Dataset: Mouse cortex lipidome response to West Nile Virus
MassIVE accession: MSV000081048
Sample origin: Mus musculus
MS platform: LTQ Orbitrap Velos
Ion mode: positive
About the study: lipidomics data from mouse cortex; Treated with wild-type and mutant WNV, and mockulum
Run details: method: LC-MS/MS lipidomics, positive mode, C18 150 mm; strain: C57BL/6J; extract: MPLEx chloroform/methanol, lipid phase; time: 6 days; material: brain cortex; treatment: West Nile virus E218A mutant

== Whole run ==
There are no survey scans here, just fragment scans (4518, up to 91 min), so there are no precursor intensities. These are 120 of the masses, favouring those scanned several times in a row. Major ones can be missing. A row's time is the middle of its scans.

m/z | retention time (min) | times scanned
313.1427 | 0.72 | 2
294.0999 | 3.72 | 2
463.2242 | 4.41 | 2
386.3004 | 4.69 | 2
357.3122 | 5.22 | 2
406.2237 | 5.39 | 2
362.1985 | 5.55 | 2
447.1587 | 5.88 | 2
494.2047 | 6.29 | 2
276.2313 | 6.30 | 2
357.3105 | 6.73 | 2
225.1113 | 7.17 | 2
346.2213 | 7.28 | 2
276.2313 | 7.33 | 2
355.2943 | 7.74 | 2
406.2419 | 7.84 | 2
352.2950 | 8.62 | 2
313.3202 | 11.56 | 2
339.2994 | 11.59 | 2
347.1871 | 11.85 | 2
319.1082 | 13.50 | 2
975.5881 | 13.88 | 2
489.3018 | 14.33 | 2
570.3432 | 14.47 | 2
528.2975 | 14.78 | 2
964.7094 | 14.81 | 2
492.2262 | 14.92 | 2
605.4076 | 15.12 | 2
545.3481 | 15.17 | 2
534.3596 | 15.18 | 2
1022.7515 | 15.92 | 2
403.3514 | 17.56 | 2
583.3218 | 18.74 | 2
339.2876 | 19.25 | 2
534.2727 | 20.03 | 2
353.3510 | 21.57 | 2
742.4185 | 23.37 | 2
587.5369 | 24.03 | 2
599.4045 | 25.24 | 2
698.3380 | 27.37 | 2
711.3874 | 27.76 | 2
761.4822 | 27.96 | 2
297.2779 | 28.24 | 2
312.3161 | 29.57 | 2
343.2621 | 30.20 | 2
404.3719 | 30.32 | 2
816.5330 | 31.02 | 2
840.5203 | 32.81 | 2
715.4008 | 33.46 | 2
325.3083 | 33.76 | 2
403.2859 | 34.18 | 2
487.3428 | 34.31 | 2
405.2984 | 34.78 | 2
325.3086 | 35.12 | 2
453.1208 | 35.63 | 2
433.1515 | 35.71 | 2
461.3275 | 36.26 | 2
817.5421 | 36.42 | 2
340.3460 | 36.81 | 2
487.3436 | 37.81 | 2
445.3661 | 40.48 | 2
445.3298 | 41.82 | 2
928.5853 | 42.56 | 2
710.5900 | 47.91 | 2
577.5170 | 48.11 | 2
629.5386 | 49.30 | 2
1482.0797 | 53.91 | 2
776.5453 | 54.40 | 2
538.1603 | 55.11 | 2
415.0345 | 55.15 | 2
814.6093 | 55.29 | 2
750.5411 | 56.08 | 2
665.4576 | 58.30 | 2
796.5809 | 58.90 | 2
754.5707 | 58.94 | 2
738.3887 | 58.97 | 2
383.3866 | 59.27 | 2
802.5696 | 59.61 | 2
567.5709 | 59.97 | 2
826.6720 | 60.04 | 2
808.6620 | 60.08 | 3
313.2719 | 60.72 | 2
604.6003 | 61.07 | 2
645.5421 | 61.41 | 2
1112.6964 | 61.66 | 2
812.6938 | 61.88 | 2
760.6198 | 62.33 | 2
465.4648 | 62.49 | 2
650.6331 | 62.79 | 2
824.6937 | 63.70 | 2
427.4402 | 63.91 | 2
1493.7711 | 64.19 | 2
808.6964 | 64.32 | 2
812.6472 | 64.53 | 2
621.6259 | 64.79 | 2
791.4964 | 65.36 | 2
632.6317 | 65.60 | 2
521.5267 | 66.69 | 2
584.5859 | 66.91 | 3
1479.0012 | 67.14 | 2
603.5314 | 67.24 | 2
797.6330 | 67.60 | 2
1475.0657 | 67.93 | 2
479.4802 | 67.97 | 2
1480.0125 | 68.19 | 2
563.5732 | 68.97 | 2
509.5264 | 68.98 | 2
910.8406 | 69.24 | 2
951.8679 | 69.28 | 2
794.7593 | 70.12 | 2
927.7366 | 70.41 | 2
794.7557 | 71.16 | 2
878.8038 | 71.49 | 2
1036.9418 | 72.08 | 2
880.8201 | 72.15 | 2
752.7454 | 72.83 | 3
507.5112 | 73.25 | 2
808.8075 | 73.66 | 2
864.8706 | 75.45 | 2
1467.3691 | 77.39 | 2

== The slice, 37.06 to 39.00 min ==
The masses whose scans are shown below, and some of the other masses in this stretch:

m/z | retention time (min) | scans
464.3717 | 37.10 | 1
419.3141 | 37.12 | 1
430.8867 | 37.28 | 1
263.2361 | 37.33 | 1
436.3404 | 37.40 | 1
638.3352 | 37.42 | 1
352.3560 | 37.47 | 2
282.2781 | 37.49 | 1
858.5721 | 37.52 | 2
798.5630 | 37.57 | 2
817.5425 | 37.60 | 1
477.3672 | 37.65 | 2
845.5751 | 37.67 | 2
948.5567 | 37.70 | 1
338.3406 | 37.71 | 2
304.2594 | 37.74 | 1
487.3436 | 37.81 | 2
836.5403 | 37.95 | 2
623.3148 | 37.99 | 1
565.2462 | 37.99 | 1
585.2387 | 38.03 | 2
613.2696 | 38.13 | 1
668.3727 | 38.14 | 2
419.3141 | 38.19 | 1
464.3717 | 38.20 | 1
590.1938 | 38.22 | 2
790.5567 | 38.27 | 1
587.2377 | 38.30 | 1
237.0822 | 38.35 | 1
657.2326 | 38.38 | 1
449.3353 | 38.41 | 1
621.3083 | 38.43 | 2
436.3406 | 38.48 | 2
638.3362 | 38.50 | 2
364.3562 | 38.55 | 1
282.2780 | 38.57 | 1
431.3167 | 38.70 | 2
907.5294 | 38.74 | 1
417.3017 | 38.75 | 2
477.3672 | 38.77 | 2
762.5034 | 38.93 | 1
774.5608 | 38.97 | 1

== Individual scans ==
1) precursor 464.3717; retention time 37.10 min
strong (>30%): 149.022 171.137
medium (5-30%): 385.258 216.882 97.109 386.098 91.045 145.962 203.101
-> C28H50NO4+; most likely C28H46O4 as [M+NH4]+. No structure assigned.

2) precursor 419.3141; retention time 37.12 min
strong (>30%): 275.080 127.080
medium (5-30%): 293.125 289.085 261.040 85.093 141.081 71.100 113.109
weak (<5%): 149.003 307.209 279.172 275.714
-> Tentative composition C26H43O4+. Another ion of the same compound would help confirm this. Some main peaks are unassigned, so the spectrum may be mixed.

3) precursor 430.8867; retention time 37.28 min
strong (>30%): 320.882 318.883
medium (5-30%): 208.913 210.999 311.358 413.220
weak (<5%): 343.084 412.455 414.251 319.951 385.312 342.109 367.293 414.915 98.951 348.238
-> Likely inorganic or metal-containing ion. A better scan would help confirm this.

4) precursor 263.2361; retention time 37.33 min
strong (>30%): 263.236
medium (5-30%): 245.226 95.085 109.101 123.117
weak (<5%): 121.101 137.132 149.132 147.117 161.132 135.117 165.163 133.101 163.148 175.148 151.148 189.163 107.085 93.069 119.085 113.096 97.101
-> Neutral losses: H2O to 245.226. The ion is C18H31O+.

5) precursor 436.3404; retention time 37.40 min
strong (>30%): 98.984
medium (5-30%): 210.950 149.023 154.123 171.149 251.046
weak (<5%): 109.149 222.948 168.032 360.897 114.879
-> Tentative composition C26H46NO4+. A better scan would help confirm this. Some main peaks are unassigned, so the spectrum may be mixed.

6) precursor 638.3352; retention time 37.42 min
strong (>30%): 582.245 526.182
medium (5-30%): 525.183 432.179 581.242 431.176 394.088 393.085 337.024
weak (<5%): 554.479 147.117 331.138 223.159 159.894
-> Tentative composition C33H54NO7P2+. Another ion of the same compound would help confirm this. Some main peaks are unassigned, so the spectrum may be mixed.

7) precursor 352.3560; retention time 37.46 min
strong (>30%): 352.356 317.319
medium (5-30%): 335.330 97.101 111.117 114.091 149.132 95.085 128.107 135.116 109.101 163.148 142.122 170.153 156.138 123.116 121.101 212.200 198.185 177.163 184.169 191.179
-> Neutral losses: NH3 to 335.330, H2O + NH3 to 317.319. A weak lead: FA 23:1 amide, C23H45NO, [M+H]+.

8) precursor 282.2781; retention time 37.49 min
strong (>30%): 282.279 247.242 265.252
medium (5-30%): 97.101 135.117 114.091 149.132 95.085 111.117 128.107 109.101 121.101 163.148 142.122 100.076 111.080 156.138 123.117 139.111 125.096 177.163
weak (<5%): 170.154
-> Neutral losses: NH3 to 265.252, H2O + NH3 to 247.242. A weak lead: FA 18:1 amide, C18H35NO, [M+H]+.

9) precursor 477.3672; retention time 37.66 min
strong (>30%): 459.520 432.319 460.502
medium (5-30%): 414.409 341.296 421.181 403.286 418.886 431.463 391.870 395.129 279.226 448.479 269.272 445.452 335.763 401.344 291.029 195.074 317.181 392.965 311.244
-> Tentative composition C28H49N2O4+. A better scan would help confirm this.

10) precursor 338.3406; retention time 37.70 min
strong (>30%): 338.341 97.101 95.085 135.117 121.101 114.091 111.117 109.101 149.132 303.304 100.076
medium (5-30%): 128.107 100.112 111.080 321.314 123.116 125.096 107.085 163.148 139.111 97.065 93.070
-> Neutral losses: NH3 to 321.314, H2O + NH3 to 303.304. C22H44NO+; most likely C22H43NO as [M+H]+. No structure assigned. Likely class: Fatty Acyls.

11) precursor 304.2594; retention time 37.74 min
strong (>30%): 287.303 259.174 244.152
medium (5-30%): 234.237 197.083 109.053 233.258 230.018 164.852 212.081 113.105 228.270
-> The ion is C18H35NNaO+. Another ion of the same compound would help confirm this.

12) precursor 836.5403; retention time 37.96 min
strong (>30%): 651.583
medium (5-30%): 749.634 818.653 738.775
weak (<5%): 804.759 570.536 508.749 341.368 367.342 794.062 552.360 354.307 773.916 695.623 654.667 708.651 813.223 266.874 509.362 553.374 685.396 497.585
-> C46H79NO10P+; most likely C46H78NO10P as [M+H]+. No structure assigned. A better scan would help confirm this.

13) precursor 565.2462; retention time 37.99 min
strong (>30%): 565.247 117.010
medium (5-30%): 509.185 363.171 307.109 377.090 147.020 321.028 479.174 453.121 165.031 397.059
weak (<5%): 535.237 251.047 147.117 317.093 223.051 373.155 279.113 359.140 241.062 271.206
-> Neutral losses: C4H8 to 509.185. Small ions: 147.117 C11H15+. Formula candidates: C29H43O7P2+, score 0.15. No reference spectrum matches.

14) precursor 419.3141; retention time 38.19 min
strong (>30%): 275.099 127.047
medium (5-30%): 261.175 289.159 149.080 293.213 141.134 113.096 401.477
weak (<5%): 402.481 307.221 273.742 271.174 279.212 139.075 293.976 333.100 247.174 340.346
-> The ion is C26H43O4+. A better scan would help confirm this. Some main peaks are unassigned, so the spectrum may be mixed.

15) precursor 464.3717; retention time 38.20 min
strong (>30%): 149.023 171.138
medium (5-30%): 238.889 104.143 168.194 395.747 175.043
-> C28H50NO4+; most likely C28H46O4 as [M+NH4]+. No structure assigned. Likely class: Benzene and substituted derivatives.

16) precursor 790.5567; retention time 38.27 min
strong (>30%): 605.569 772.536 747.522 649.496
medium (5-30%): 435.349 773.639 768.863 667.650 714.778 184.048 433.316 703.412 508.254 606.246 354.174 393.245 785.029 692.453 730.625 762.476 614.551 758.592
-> The ion is C42H81NO10P+. A better scan would help confirm this.

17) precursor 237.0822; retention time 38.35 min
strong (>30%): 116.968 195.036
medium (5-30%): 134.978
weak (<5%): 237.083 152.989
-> Likely inorganic or metal-containing ion.

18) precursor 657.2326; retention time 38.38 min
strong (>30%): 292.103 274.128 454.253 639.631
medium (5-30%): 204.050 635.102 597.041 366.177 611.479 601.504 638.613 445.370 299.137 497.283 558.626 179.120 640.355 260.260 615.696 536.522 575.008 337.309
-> Tentative composition C25H41N2O18+. A better scan would help confirm this.
Structure candidates for C25H42N2O19 [M+H-H2O]+, most likely first: 6'-SLN, CC(=O)NC1C(O)OC(CO)C(OC2OC(COC3(C(=O)O)CC(O)C(NC(C)=O)C(C(O)C(O)CO)O3)C(O)C(O)C2O)C1O (0.06); beta-Galp-(1->3)-[beta-Neup5Ac-(2->6)]-GalpNAc, CC(=O)NC1C(O)CC(OCC2OC(O)C(NC(C)=O)C(OC3OC(CO)C(O)C(O)C3O)C2O)(C(=O)O)OC1C(O)C(O)CO (0.05); other (0.89)

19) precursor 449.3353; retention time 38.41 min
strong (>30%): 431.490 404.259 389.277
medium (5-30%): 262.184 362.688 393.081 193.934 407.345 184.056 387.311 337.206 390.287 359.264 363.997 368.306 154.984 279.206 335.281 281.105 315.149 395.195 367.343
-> Tentative composition C26H45N2O4+. A better scan would help confirm this.

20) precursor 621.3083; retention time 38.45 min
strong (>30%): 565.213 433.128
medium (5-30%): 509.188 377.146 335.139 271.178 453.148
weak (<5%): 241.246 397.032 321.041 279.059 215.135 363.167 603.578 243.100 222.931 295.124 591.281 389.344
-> The ion is C33H51O7P2+. A better scan would help confirm this.

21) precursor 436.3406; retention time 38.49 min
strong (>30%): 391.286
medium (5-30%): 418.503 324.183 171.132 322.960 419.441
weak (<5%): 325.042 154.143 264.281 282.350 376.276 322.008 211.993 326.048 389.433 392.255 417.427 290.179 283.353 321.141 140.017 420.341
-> Tentative composition C26H46NO4+. A better scan would help confirm this.

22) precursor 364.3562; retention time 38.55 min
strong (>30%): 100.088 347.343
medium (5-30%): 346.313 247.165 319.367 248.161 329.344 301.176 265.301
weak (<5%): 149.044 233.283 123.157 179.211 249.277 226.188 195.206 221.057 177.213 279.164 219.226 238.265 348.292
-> Tentative composition C24H46NO+. A better scan would help confirm this.

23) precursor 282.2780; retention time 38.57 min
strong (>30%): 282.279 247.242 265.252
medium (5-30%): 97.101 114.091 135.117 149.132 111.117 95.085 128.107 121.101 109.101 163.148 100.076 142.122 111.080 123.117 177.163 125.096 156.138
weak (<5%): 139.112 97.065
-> Neutral losses: NH3 to 265.252, H2O + NH3 to 247.242. A weak lead: FA 18:1 amide, C18H35NO, [M+H]+.

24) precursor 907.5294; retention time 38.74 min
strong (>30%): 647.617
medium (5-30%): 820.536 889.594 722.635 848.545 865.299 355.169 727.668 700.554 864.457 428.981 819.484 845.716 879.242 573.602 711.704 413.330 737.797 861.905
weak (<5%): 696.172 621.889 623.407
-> Tentative composition C49H80O13P+. A better scan would help confirm this.

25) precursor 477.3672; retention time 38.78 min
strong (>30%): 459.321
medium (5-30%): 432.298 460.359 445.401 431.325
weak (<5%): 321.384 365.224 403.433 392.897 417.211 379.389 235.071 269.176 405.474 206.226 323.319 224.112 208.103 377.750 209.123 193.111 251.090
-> Tentative composition C28H49N2O4+. A better scan would help confirm this.

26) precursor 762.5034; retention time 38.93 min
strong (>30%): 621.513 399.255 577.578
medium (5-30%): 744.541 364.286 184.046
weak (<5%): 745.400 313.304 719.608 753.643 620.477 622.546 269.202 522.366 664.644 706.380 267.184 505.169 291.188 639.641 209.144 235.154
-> A weak lead: PE O-38:7;O2, C43H74NO9P, [M+H-H2O]+.

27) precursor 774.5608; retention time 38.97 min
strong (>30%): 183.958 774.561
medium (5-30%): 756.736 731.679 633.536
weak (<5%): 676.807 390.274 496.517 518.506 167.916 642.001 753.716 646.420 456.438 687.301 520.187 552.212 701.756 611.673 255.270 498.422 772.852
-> Tentative composition C42H81NO9P+. A better scan would help confirm this. Some main peaks are unassigned, so the spectrum may be mixed.

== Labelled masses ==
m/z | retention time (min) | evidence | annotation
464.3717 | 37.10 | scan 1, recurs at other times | probably C28H46O4 [M+NH4]+ (perhaps background, or a peak's tail)
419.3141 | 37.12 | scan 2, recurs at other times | tentatively C26H43O4+ (the spectrum may be mixed) (perhaps background, or a peak's tail)
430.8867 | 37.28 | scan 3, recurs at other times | probably an inorganic or metal-containing ion (perhaps background, or a peak's tail)
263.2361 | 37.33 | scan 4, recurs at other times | C18H31O+ (perhaps background, or a peak's tail)
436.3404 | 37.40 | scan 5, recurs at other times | tentatively C26H46NO4+ (the spectrum may be mixed) (perhaps background, or a peak's tail)
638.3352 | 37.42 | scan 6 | tentatively C33H54NO7P2+ (the spectrum may be mixed)
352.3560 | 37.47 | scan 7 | tentatively FA 23:1 amide, C23H45NO [M+H]+, usually a lab contaminant
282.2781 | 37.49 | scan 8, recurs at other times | tentatively FA 18:1 amide, C18H35NO [M+H]+, usually a lab contaminant (perhaps background, or a peak's tail)
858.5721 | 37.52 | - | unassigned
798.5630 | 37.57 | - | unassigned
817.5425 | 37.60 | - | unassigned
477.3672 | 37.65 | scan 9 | tentatively C28H49N2O4+
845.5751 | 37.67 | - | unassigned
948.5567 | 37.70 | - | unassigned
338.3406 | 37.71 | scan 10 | probably C22H43NO [M+H]+
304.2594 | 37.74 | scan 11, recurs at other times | probably C18H35NNaO+ (perhaps background, or a peak's tail)
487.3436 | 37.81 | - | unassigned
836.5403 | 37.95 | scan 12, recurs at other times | probably C46H78NO10P [M+H]+ (perhaps background, or a peak's tail)
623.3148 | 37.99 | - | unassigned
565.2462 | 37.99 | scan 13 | unassigned
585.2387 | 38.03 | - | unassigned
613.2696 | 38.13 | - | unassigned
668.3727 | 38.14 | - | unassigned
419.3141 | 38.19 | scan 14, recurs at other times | probably C26H43O4+ (the spectrum may be mixed) (perhaps background, or a peak's tail)
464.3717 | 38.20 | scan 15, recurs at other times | probably C28H46O4 [M+NH4]+ (perhaps background, or a peak's tail)
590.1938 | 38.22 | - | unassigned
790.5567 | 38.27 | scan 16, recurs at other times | probably C42H81NO10P+ (perhaps background, or a peak's tail)
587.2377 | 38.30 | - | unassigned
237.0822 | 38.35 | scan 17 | probably an inorganic or metal-containing ion
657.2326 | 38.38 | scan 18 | tentatively C25H41N2O18+
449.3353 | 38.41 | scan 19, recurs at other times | tentatively C26H45N2O4+ (perhaps background, or a peak's tail)
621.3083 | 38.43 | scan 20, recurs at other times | probably C33H51O7P2+ (perhaps background, or a peak's tail)
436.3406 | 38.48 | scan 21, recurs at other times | tentatively C26H46NO4+ (perhaps background, or a peak's tail)
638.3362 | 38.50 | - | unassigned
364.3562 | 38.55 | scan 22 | tentatively C24H46NO+
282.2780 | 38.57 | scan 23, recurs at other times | tentatively FA 18:1 amide, C18H35NO [M+H]+, usually a lab contaminant (perhaps background, or a peak's tail)
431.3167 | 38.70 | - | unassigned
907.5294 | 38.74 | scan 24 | tentatively C49H80O13P+
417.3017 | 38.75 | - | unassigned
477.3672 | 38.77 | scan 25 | tentatively C28H49N2O4+
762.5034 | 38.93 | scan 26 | tentatively PE O-38:7;O2, C43H74NO9P [M+H-H2O]+
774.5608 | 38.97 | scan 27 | tentatively C42H81NO9P+ (the spectrum may be mixed)